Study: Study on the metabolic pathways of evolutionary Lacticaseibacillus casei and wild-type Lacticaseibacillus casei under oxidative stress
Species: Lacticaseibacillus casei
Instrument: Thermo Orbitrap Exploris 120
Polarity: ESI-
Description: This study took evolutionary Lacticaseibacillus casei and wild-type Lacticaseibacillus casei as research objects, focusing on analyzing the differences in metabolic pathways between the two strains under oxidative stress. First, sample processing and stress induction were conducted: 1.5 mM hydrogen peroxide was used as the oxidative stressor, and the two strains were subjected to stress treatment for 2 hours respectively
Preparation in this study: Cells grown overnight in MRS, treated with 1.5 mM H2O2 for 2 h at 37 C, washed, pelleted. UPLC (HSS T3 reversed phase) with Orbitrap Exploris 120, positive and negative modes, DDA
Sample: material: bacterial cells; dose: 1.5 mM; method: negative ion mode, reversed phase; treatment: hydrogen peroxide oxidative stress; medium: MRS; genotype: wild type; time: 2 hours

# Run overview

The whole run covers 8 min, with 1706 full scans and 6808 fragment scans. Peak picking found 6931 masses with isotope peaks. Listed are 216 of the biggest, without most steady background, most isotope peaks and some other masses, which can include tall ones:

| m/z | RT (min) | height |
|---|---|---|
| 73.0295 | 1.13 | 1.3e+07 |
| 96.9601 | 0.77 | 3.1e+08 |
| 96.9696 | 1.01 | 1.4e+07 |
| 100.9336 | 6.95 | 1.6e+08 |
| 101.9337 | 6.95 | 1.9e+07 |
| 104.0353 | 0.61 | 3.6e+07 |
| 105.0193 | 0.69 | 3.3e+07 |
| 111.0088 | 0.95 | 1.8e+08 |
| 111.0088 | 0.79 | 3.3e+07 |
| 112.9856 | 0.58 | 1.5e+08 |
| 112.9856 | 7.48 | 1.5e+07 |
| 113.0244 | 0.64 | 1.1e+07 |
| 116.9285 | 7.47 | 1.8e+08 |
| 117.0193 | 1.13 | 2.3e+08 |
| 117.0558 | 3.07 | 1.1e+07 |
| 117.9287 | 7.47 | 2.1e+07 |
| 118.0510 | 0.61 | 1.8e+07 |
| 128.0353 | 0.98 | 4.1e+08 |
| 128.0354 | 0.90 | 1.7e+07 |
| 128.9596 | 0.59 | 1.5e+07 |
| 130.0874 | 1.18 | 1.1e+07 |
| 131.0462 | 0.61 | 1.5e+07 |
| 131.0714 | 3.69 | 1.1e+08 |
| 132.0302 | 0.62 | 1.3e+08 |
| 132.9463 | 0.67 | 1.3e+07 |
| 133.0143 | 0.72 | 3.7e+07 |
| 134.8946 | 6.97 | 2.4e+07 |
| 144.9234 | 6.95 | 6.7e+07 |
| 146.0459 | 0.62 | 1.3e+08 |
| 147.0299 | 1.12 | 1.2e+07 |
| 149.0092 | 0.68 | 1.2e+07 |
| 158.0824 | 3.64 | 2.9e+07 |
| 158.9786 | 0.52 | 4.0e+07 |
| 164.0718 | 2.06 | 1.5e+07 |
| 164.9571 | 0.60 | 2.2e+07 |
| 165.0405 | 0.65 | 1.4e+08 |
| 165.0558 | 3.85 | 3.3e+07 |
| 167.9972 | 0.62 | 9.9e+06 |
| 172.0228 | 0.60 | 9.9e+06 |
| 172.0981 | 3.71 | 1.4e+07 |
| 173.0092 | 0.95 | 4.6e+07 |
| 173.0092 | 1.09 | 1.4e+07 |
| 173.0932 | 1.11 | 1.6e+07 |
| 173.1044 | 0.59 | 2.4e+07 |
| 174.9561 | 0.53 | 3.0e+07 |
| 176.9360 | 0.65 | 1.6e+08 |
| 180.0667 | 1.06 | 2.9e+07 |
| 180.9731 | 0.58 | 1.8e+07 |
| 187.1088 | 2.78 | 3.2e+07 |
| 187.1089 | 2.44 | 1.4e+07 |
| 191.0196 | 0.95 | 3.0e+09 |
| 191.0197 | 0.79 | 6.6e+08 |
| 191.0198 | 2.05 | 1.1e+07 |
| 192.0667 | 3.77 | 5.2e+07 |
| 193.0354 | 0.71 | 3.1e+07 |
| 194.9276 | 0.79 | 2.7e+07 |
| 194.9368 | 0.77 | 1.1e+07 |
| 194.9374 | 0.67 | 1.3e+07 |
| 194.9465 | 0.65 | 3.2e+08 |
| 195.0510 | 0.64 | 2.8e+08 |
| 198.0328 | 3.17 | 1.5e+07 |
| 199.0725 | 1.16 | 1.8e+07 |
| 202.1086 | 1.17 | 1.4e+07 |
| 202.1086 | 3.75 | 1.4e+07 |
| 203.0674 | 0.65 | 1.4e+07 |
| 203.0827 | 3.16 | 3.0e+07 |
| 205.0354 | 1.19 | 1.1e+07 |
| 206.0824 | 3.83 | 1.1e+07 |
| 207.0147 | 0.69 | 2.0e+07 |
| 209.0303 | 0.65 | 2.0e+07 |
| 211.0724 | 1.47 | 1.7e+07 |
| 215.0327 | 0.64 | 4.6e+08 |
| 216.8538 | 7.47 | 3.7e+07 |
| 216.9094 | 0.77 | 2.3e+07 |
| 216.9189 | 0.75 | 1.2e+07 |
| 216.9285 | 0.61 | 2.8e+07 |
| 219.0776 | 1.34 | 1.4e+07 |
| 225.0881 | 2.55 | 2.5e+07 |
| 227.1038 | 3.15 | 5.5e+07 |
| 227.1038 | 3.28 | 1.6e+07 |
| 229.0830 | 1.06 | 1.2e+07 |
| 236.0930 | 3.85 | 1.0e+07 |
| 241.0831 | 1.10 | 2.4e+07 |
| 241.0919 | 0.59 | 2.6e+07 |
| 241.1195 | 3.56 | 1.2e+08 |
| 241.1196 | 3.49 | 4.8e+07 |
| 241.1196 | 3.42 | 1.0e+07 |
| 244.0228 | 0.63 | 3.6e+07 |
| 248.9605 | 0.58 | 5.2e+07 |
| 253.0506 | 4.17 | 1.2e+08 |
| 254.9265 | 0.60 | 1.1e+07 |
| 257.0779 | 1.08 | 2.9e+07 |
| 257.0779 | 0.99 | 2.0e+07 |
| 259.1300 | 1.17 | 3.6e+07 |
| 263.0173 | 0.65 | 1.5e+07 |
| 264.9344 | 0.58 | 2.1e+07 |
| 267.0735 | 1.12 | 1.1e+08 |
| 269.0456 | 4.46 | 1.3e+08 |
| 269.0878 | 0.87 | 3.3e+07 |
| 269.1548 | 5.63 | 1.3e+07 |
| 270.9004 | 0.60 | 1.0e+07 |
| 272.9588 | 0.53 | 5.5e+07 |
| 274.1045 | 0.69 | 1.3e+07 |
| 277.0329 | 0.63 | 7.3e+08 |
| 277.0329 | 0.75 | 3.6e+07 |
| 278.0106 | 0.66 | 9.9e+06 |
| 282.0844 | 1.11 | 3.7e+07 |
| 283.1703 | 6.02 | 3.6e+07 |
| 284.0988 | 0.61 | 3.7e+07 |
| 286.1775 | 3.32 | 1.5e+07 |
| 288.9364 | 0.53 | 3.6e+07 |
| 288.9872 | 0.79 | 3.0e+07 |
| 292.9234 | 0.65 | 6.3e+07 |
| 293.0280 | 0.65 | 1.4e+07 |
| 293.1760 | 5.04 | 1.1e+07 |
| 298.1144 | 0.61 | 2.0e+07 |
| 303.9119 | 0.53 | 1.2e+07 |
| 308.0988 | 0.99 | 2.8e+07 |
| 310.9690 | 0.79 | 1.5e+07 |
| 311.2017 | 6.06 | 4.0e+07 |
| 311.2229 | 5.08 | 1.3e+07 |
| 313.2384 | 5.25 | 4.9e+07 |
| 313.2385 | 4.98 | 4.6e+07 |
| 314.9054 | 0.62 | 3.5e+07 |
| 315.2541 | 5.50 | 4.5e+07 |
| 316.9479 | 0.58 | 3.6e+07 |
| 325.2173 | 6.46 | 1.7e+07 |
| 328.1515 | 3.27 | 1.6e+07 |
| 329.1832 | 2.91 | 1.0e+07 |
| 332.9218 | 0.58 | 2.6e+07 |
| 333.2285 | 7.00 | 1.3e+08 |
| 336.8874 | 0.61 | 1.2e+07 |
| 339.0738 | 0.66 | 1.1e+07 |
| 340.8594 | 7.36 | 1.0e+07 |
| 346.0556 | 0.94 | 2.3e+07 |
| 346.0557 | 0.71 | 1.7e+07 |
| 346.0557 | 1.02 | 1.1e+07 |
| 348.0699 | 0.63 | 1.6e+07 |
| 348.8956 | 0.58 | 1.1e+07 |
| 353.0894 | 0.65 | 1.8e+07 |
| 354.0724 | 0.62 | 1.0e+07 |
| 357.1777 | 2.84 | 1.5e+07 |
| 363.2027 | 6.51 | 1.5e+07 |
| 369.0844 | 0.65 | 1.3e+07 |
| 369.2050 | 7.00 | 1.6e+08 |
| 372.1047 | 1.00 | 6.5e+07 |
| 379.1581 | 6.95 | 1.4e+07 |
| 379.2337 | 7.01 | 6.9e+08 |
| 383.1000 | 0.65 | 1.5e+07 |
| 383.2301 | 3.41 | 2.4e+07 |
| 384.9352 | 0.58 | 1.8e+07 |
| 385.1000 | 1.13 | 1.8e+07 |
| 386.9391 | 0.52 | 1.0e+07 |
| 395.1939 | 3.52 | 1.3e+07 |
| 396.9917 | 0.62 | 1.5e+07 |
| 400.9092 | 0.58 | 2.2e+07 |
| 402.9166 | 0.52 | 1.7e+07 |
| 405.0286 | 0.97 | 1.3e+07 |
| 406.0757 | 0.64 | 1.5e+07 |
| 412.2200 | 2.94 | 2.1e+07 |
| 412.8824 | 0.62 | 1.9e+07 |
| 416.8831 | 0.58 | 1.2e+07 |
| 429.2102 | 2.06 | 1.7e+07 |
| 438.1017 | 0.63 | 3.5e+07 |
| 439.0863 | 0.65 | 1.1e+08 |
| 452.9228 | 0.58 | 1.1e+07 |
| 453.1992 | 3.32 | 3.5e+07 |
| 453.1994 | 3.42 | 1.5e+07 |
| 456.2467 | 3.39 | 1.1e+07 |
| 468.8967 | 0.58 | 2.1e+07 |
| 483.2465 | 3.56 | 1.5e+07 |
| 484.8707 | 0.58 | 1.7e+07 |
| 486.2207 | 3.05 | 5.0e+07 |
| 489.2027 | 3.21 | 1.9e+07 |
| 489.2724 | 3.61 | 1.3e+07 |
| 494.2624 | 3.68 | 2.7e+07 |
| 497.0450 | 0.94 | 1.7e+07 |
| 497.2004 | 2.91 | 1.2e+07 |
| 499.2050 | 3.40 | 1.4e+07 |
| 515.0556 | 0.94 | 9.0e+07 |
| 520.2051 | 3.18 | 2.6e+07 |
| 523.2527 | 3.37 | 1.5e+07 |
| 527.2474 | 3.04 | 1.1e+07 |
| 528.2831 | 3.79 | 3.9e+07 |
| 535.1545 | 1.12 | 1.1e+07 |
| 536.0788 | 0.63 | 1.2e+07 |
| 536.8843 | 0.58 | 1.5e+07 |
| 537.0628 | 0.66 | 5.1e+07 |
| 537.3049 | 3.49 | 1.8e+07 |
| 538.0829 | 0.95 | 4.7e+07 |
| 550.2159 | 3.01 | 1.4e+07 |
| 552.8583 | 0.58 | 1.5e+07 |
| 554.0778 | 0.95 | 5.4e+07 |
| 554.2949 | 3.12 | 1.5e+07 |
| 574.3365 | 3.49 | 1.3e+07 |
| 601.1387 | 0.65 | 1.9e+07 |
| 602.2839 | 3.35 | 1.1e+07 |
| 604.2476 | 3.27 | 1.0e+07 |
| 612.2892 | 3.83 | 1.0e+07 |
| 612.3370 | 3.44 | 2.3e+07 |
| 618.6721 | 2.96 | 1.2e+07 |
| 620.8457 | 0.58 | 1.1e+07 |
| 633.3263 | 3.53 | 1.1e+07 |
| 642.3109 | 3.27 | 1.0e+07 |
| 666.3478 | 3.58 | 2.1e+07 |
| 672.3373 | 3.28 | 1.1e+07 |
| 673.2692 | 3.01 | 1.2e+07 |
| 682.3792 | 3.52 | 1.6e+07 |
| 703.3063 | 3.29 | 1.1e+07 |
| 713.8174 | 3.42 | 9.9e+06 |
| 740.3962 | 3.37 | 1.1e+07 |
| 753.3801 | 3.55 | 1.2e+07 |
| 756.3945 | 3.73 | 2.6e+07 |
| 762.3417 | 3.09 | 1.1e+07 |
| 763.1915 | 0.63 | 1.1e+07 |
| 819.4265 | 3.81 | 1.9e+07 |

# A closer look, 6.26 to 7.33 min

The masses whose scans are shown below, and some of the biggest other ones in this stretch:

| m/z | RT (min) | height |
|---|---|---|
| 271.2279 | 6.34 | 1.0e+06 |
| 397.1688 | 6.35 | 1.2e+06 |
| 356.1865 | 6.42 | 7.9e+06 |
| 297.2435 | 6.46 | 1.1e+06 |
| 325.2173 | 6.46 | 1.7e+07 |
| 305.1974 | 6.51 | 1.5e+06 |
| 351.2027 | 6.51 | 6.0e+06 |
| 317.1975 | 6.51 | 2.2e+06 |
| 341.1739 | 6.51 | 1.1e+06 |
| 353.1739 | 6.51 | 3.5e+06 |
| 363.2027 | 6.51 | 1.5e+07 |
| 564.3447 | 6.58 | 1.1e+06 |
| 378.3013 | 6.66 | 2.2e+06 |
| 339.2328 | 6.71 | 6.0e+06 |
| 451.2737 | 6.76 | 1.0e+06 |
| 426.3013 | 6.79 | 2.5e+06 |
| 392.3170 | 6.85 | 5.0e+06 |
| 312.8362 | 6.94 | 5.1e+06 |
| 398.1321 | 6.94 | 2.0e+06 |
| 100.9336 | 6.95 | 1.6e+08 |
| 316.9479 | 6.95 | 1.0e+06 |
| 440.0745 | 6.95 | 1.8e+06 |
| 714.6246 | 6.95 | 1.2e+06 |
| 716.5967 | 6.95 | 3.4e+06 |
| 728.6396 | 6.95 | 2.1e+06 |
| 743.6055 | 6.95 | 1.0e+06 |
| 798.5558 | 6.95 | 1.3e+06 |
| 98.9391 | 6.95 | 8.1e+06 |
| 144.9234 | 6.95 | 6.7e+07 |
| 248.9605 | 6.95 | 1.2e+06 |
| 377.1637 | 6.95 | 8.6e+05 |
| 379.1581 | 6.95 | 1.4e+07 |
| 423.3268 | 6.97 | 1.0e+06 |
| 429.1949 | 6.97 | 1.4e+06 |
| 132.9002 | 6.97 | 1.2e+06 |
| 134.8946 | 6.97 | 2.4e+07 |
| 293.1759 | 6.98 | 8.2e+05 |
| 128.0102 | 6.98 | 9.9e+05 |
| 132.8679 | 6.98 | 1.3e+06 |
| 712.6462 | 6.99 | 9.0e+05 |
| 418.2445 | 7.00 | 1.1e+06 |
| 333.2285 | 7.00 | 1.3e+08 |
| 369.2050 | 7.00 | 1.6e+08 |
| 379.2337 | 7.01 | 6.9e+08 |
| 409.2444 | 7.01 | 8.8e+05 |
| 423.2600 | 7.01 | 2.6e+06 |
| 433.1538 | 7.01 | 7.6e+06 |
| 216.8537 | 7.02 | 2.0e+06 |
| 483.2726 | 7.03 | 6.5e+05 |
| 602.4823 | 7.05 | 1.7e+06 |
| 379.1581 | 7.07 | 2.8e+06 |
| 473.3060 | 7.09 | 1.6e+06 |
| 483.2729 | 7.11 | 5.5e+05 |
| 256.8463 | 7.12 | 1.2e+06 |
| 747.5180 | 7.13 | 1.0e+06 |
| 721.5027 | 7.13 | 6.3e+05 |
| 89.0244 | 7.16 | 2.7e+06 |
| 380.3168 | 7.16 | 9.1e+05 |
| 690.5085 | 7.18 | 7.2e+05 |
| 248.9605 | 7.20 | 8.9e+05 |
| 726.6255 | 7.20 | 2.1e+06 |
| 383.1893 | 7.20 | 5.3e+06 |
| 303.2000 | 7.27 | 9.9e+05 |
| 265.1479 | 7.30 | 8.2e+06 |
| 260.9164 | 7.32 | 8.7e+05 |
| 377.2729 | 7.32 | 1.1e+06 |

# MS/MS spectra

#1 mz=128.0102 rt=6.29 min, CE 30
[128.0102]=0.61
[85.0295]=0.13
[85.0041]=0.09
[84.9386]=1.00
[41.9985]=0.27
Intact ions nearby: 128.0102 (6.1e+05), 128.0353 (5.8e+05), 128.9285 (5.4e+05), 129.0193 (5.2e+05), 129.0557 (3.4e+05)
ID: The ion is C3H2N3O3-.

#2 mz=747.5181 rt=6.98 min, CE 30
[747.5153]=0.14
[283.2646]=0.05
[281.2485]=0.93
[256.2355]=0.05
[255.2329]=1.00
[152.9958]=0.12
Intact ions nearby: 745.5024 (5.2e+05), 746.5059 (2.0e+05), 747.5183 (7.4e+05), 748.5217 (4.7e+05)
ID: PG 16:0_18:1, C40H77O10P, [M-H]-; phosphatidylglycerol (or its isomer BMP) by its class-specific fragments. Double-bond positions are not determined.
Fragment ions:
747.5153 precursor
283.2646 C18H35O2-
281.2485 C18H33O2-
255.2329 C16H31O2-
152.9958 C3H6O5P-

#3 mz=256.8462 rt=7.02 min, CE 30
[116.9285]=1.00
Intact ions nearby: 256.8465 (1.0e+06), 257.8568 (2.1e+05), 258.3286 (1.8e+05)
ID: Likely inorganic or metal-containing ion. A better scan would help confirm this.

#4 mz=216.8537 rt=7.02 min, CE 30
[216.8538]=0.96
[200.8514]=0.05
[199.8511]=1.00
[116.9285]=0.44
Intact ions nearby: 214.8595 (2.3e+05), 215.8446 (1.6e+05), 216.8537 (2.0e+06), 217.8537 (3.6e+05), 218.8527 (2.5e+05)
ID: Likely inorganic or metal-containing ion.

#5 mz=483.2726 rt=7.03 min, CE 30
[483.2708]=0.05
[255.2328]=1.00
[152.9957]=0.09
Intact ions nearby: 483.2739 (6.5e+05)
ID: Level 3: LPG 16:0 | C22H45O9P | [M-H]-.
Fragment ions:
483.2708 precursor
255.2328 C16H31O2-
152.9957 C3H6O5P-

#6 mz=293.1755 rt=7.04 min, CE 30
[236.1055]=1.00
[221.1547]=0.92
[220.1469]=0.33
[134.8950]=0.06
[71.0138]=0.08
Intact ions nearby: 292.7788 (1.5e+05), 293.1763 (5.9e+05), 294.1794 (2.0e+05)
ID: Ion C17H25O4-, likely [M-H]- of C17H26O4; structure open.
Fragment ions:
236.1055 C13H16O4-•
221.1547 C14H21O2- (C3H4O2 lost)
220.1469 C14H20O2-•
71.0138 C3H3O2-
Candidates for C17H26O4 [M-H]-, with the chance of each:
CC(C)(C)C1=CC(O)(CCC(=O)O)C=C(C(C)(C)C)C1=O, p=0.32
CCOC(=O)C1=CC(O)(C(C)(C)C)C(=O)C(C(C)(C)C)=C1, p=0.04
(3,5-ditert-butyl-4-hydroxyphenyl) 3-hydroxypropanoate, CC(C)(C)c1cc(OC(=O)CCO)cc(C(C)(C)C)c1O, p=0.04
something else, p=0.60

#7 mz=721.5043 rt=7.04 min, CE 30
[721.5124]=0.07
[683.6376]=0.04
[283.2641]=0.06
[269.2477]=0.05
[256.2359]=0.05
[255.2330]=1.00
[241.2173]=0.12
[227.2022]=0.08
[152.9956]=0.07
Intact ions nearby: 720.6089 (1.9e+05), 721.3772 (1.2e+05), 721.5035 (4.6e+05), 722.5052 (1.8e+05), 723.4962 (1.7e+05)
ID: The fragments point to phosphatidylglycerol (or its isomer BMP): PG 16:0_16:0, C38H75O10P, [M-H]-.
Fragment ions:
283.2641 C18H35O2-
269.2477 C17H33O2-
255.2330 C16H31O2-
241.2173 C15H29O2-
227.2022 C14H27O2-
152.9956 C3H6O5P-

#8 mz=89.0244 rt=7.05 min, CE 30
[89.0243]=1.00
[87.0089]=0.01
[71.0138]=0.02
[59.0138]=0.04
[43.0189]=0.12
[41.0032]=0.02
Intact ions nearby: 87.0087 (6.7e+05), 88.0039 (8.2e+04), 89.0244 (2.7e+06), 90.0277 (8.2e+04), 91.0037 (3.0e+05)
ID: The ion is C3H5O3-. Possibly formed in the source.
Fragment ions:
89.0243 precursor
71.0138 C3H3O2- (H2O lost)
59.0138 C2H3O2- (CH2O lost)
43.0189 C2H3O- (CH2O2 lost)
41.0032 C2HO- (CH4O2 lost)

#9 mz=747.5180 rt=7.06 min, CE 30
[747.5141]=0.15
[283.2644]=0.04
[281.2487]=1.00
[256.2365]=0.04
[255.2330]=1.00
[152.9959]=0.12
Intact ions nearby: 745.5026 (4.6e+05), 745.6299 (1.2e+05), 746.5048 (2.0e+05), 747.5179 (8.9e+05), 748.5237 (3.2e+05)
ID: PG 16:0_18:1, C40H77O10P, [M-H]-; phosphatidylglycerol (or its isomer BMP) by its class-specific fragments.
Fragment ions:
747.5141 precursor
283.2644 C18H35O2-
281.2487 C18H33O2-
255.2330 C16H31O2-
152.9959 C3H6O5P-

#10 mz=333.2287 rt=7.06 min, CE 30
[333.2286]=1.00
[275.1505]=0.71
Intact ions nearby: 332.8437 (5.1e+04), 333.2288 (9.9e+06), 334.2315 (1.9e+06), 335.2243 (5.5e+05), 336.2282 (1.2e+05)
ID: The ion is C17H33O6-. This ion alone may not settle the call.
Fragment ions:
333.2286 precursor
275.1505 C13H23O6- (C4H10 lost)

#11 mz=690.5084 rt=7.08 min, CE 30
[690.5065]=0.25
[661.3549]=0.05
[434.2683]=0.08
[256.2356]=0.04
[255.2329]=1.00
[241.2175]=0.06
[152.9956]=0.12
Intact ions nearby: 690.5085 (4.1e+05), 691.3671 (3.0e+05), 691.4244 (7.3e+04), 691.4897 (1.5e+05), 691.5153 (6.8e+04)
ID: The ion is C37H73NO8P-. Class: Glycerophospholipids.
Fragment ions:
690.5065 precursor
434.2683 C21H41NO6P-
255.2329 C16H31O2-
241.2175 C15H29O2-
152.9956 C3H6O5P-

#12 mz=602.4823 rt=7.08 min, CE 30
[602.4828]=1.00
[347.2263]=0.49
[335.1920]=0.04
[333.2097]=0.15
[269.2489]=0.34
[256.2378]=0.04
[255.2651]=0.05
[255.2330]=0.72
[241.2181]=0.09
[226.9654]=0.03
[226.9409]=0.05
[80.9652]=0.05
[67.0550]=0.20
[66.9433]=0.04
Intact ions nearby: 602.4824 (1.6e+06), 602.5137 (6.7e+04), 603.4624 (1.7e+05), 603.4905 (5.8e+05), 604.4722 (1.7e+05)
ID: Ion formula probably C34H68NO5S-. Class: Fatty Acyls.
Fragment ions:
602.4828 precursor
347.2263 C18H35O4S-
333.2097 C17H33O4S-
269.2489 C17H33O2-
255.2330 C16H31O2-
241.2181 C15H29O2-
80.9652 HO3S-
67.0550 C5H7-

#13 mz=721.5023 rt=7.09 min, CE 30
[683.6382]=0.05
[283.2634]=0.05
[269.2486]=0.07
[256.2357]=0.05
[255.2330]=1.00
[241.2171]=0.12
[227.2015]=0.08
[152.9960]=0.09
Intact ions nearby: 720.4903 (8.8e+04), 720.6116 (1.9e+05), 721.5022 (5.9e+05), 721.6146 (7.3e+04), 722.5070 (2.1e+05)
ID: Lipid: PG 16:0_16:0 (C38H75O10P, [M-H]-).
Fragment ions:
283.2634 C18H35O2-
269.2486 C17H33O2-
255.2330 C16H31O2-
241.2171 C15H29O2-
227.2015 C14H27O2-
152.9960 C3H6O5P-

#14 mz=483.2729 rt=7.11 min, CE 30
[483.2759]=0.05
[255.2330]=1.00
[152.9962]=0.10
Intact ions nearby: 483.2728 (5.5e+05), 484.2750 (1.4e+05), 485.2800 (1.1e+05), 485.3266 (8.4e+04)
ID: [M-H]- of LPG 16:0, C22H45O9P (rule-based lipid annotation).
Fragment ions:
483.2759 precursor
255.2330 C16H31O2-
152.9962 C3H6O5P-

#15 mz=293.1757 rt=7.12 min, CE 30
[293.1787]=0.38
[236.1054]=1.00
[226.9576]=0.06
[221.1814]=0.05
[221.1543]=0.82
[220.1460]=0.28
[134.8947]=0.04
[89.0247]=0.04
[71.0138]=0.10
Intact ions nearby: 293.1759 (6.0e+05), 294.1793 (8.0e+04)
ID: Ion C17H25O4-, likely [M-H]- of C17H26O4; structure open.
Fragment ions:
293.1787 precursor
236.1054 C13H16O4-•
221.1543 C14H21O2- (C3H4O2 lost)
220.1460 C14H20O2-•
89.0247 C3H5O3-
71.0138 C3H3O2-
Candidates for C17H26O4 [M-H]-, with the chance of each:
CC(C)(C)C1=CC(O)(CCC(=O)O)C=C(C(C)(C)C)C1=O, p=0.32
CCOC(=O)C1=CC(O)(C(C)(C)C)C(=O)C(C(C)(C)C)=C1, p=0.04
(3,5-ditert-butyl-4-hydroxyphenyl) 3-hydroxypropanoate, CC(C)(C)c1cc(OC(=O)CCO)cc(C(C)(C)C)c1O, p=0.04
something else, p=0.60

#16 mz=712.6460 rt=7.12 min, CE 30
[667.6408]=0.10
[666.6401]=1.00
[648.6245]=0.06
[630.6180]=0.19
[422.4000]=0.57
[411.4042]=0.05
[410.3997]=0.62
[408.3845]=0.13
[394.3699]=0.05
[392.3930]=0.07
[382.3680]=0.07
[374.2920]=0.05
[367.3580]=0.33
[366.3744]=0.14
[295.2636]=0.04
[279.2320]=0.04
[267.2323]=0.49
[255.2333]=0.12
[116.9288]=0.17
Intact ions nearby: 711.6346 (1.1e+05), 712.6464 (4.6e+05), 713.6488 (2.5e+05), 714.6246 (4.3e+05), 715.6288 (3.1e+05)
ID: The ion is C43H86NO6-. Class: Sphingolipids.
Fragment ions:
666.6401 C42H84NO4- (CH2O2 lost)
630.6180 C42H80NO2-
422.4000 C27H52NO2-
410.3997 C26H52NO2-
408.3845 C26H50NO2-
394.3699 C25H48NO2-
382.3680 C24H48NO2-
374.2920 C20H40NO5-
367.3580 C24H47O2-
366.3744 C24H48NO-
295.2636 C19H35O2-
267.2323 C17H31O2-
255.2333 C16H31O2-

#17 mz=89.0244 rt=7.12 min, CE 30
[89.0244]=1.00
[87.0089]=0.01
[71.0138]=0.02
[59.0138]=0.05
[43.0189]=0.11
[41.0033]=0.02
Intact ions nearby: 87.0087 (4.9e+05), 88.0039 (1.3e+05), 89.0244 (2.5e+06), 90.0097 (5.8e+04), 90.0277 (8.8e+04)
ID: The ion is C3H5O3-.
Fragment ions:
89.0244 precursor
71.0138 C3H3O2- (H2O lost)
59.0138 C2H3O2- (CH2O lost)
43.0189 C2H3O- (CH2O2 lost)
41.0033 C2HO- (CH4O2 lost)

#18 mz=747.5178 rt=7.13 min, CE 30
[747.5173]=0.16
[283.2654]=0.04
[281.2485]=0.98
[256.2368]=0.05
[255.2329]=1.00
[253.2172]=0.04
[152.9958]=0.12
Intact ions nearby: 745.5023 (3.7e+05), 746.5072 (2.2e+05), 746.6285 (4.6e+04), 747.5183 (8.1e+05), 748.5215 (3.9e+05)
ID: The fragments point to phosphatidylglycerol (or its isomer BMP): PG 16:0_18:1, C40H77O10P, [M-H]-. Chain lengths come from the fragments; sn-positions and double-bond positions are open.
Fragment ions:
747.5173 precursor
281.2485 C18H33O2-
255.2329 C16H31O2-
253.2172 C16H29O2-
152.9958 C3H6O5P-

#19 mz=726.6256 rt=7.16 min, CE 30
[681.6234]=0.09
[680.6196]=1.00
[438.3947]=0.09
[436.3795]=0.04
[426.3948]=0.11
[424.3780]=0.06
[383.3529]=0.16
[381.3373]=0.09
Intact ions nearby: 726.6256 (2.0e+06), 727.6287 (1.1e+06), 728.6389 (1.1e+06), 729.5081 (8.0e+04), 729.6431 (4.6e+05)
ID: The ion is C43H84NO7-. Class: Sphingolipids.
Fragment ions:
680.6196 C42H82NO5- (CH2O2 lost)
438.3947 C27H52NO3-
436.3795 C27H50NO3-
426.3948 C26H52NO3-
383.3529 C24H47O3-
381.3373 C24H45O3-

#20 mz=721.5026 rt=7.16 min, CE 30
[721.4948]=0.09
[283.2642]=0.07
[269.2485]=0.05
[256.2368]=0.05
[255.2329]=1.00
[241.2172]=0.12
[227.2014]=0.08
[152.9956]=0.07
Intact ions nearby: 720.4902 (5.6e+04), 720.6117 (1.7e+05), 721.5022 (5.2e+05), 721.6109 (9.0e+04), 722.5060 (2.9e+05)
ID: Fragments are those of a phosphatidylglycerol (or its isomer BMP). Mass fits PG 16:0_16:0, C38H75O10P, as [M-H]-.
Fragment ions:
721.4948 precursor
283.2642 C18H35O2-
269.2485 C17H33O2-
255.2329 C16H31O2-
241.2172 C15H29O2-
227.2014 C14H27O2-
152.9956 C3H6O5P-

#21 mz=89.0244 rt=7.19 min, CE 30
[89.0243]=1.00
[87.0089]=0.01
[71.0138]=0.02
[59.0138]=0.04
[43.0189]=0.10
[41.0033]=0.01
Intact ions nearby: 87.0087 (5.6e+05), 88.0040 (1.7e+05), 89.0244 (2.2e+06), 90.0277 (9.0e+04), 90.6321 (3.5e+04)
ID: The ion is C3H5O3-.
Fragment ions:
89.0243 precursor
71.0138 C3H3O2- (H2O lost)
59.0138 C2H3O2- (CH2O lost)
43.0189 C2H3O- (CH2O2 lost)
41.0033 C2HO- (CH4O2 lost)

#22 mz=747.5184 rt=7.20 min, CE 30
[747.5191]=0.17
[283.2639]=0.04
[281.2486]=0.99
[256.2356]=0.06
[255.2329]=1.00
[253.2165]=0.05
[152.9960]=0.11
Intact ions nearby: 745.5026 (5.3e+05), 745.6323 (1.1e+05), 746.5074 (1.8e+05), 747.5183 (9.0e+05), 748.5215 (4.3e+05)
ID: Level 3: PG 16:0_18:1 | C40H77O10P | [M-H]-.
Fragment ions:
747.5191 precursor
283.2639 C18H35O2-
281.2486 C18H33O2-
255.2329 C16H31O2-
253.2165 C16H29O2-
152.9960 C3H6O5P-

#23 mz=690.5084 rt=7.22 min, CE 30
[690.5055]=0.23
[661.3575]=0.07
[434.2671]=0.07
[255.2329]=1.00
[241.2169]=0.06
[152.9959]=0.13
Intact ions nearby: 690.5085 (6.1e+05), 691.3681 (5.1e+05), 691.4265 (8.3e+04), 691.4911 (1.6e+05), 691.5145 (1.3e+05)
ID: The ion is C37H73NO8P-. Class: Glycerophospholipids.
Fragment ions:
690.5055 precursor
434.2671 C21H41NO6P-
255.2329 C16H31O2-
241.2169 C15H29O2-
152.9959 C3H6O5P-

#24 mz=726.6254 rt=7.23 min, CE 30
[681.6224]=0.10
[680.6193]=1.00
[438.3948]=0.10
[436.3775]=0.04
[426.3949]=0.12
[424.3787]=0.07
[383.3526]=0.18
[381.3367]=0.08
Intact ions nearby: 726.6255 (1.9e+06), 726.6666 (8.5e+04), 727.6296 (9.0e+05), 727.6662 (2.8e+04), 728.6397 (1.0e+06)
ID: The ion is C43H84NO7-. Class: Sphingolipids.
Fragment ions:
680.6193 C42H82NO5- (CH2O2 lost)
438.3948 C27H52NO3-
426.3949 C26H52NO3-
424.3787 C26H50NO3-
383.3526 C24H47O3-
381.3367 C24H45O3-

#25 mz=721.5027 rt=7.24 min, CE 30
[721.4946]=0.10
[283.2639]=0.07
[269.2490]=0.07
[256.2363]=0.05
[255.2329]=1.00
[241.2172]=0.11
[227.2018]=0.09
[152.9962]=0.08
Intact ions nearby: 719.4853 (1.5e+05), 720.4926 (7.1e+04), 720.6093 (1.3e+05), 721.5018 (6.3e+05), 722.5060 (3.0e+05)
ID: PG 16:0_16:0, C38H75O10P, [M-H]-; phosphatidylglycerol (or its isomer BMP) by its class-specific fragments.
Fragment ions:
721.4946 precursor
283.2639 C18H35O2-
269.2490 C17H33O2-
255.2329 C16H31O2-
241.2172 C15H29O2-
227.2018 C14H27O2-
152.9962 C3H6O5P-

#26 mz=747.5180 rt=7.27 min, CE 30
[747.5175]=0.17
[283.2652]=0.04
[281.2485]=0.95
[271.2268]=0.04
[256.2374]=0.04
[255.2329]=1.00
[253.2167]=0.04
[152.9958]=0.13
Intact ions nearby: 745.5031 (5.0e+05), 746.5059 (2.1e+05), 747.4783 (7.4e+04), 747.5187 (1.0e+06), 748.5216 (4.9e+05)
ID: [M-H]- of PG 16:0_18:1, C40H77O10P (rule-based lipid annotation).
Fragment ions:
747.5175 precursor
283.2652 C18H35O2-
281.2485 C18H33O2-
255.2329 C16H31O2-
253.2167 C16H29O2-
152.9958 C3H6O5P-

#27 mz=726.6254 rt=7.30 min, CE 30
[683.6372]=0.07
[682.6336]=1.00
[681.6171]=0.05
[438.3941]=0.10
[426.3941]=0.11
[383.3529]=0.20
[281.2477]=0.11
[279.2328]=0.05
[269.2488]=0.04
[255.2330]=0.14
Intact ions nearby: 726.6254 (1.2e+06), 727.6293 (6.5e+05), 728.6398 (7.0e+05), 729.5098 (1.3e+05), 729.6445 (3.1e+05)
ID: The ion is C43H84NO7-. Class: Sphingolipids.
Fragment ions:
682.6336 C42H84NO5- (CO2 lost)
438.3941 C27H52NO3-
426.3941 C26H52NO3-
383.3529 C24H47O3-
281.2477 C18H33O2-
279.2328 C18H31O2-
269.2488 C17H33O2-
255.2330 C16H31O2-

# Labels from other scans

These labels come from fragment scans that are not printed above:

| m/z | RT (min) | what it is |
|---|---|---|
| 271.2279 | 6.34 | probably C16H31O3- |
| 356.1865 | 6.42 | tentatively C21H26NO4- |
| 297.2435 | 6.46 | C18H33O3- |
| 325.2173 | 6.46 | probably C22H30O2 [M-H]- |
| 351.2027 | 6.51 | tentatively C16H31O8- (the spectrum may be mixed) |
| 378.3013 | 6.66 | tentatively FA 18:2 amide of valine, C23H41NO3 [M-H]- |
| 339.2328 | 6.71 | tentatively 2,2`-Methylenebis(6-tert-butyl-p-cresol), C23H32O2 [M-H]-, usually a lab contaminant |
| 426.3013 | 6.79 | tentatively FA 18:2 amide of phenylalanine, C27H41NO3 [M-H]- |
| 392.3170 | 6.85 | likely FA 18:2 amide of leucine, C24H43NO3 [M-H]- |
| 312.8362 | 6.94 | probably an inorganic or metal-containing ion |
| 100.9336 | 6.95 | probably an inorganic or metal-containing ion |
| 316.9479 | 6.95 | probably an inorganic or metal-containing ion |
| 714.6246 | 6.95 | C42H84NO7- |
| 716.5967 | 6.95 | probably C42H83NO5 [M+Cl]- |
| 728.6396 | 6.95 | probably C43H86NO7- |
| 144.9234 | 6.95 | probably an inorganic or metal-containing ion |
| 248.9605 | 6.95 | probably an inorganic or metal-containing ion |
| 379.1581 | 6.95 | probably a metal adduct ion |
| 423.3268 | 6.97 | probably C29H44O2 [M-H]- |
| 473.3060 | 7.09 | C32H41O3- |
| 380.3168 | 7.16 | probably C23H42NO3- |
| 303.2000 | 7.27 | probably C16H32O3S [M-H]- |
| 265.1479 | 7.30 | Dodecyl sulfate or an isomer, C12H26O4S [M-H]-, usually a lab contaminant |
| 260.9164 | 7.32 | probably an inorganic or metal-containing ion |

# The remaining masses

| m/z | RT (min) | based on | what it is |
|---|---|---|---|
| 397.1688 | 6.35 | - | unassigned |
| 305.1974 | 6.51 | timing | probably [M-H]- of the molecule that gives 351.2027 (tentatively C15H30O6) |
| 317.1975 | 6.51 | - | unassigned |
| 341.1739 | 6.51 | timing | probably [M+Cl]- of the molecule that gives 351.2027 (tentatively C15H30O6) |
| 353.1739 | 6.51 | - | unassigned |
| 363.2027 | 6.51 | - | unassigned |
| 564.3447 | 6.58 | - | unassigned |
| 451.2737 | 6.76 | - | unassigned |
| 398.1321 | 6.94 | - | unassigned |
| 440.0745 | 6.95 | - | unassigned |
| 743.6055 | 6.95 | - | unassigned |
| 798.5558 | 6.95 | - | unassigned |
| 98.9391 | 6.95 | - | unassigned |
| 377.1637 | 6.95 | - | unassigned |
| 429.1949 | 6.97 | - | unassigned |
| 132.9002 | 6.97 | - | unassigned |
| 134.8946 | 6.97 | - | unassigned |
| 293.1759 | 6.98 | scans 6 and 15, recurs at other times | probably C17H26O4 [M-H]- (perhaps background, or a peak's tail) |
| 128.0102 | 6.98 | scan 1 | probably C3H2N3O3- |
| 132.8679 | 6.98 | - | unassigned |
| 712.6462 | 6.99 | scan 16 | C43H86NO6- |
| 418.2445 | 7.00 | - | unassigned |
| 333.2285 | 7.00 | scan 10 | probably C17H33O6-, which with 379.2337 and 369.2050 fits [M-H]- of C17H34O6 |
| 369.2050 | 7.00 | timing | probably [M+Cl]- of the molecule that gives 333.2285 (C17H34O6) |
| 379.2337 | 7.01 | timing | probably [M+HCOO]- of the molecule that gives 333.2285 (C17H34O6) |
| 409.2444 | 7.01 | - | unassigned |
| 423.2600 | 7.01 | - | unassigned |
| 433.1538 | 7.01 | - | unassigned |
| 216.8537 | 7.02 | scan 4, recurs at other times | probably an inorganic or metal-containing ion (perhaps background, or a peak's tail) |
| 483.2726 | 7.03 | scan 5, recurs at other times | LPG 16:0, C22H45O9P [M-H]- (perhaps background, or a peak's tail) |
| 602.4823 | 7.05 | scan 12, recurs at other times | tentatively C34H68NO5S- (perhaps background, or a peak's tail) |
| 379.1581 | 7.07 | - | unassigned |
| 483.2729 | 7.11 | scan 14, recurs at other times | LPG 16:0, C22H45O9P [M-H]- (perhaps background, or a peak's tail) |
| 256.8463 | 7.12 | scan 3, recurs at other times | probably an inorganic or metal-containing ion (perhaps background, or a peak's tail) |
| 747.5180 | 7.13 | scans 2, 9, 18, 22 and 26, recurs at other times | PG 16:0_18:1 or its isomer BMP, C40H77O10P [M-H]- (perhaps background, or a peak's tail) |
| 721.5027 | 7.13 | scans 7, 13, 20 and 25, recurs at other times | PG 16:0_16:0 or its isomer BMP, C38H75O10P [M-H]- (perhaps background, or a peak's tail) |
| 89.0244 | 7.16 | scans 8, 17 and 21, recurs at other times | C3H5O3- (perhaps background, or a peak's tail) |
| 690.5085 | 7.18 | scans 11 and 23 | C37H73NO8P- |
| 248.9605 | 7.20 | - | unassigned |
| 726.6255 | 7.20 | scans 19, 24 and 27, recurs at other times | C43H84NO7- (perhaps background, or a peak's tail) |
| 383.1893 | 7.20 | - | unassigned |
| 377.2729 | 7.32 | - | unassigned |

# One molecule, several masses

- At 6.51 min, 3 masses probably come from one molecule, C15H30O6: 351.2027 [M+HCOO]-, 305.1974 [M-H]- and 341.1739 [M+Cl]-.
- At 7.00 min, 3 masses probably come from one molecule, C17H34O6: 333.2285 [M-H]-, 379.2337 [M+HCOO]- and 369.2050 [M+Cl]-.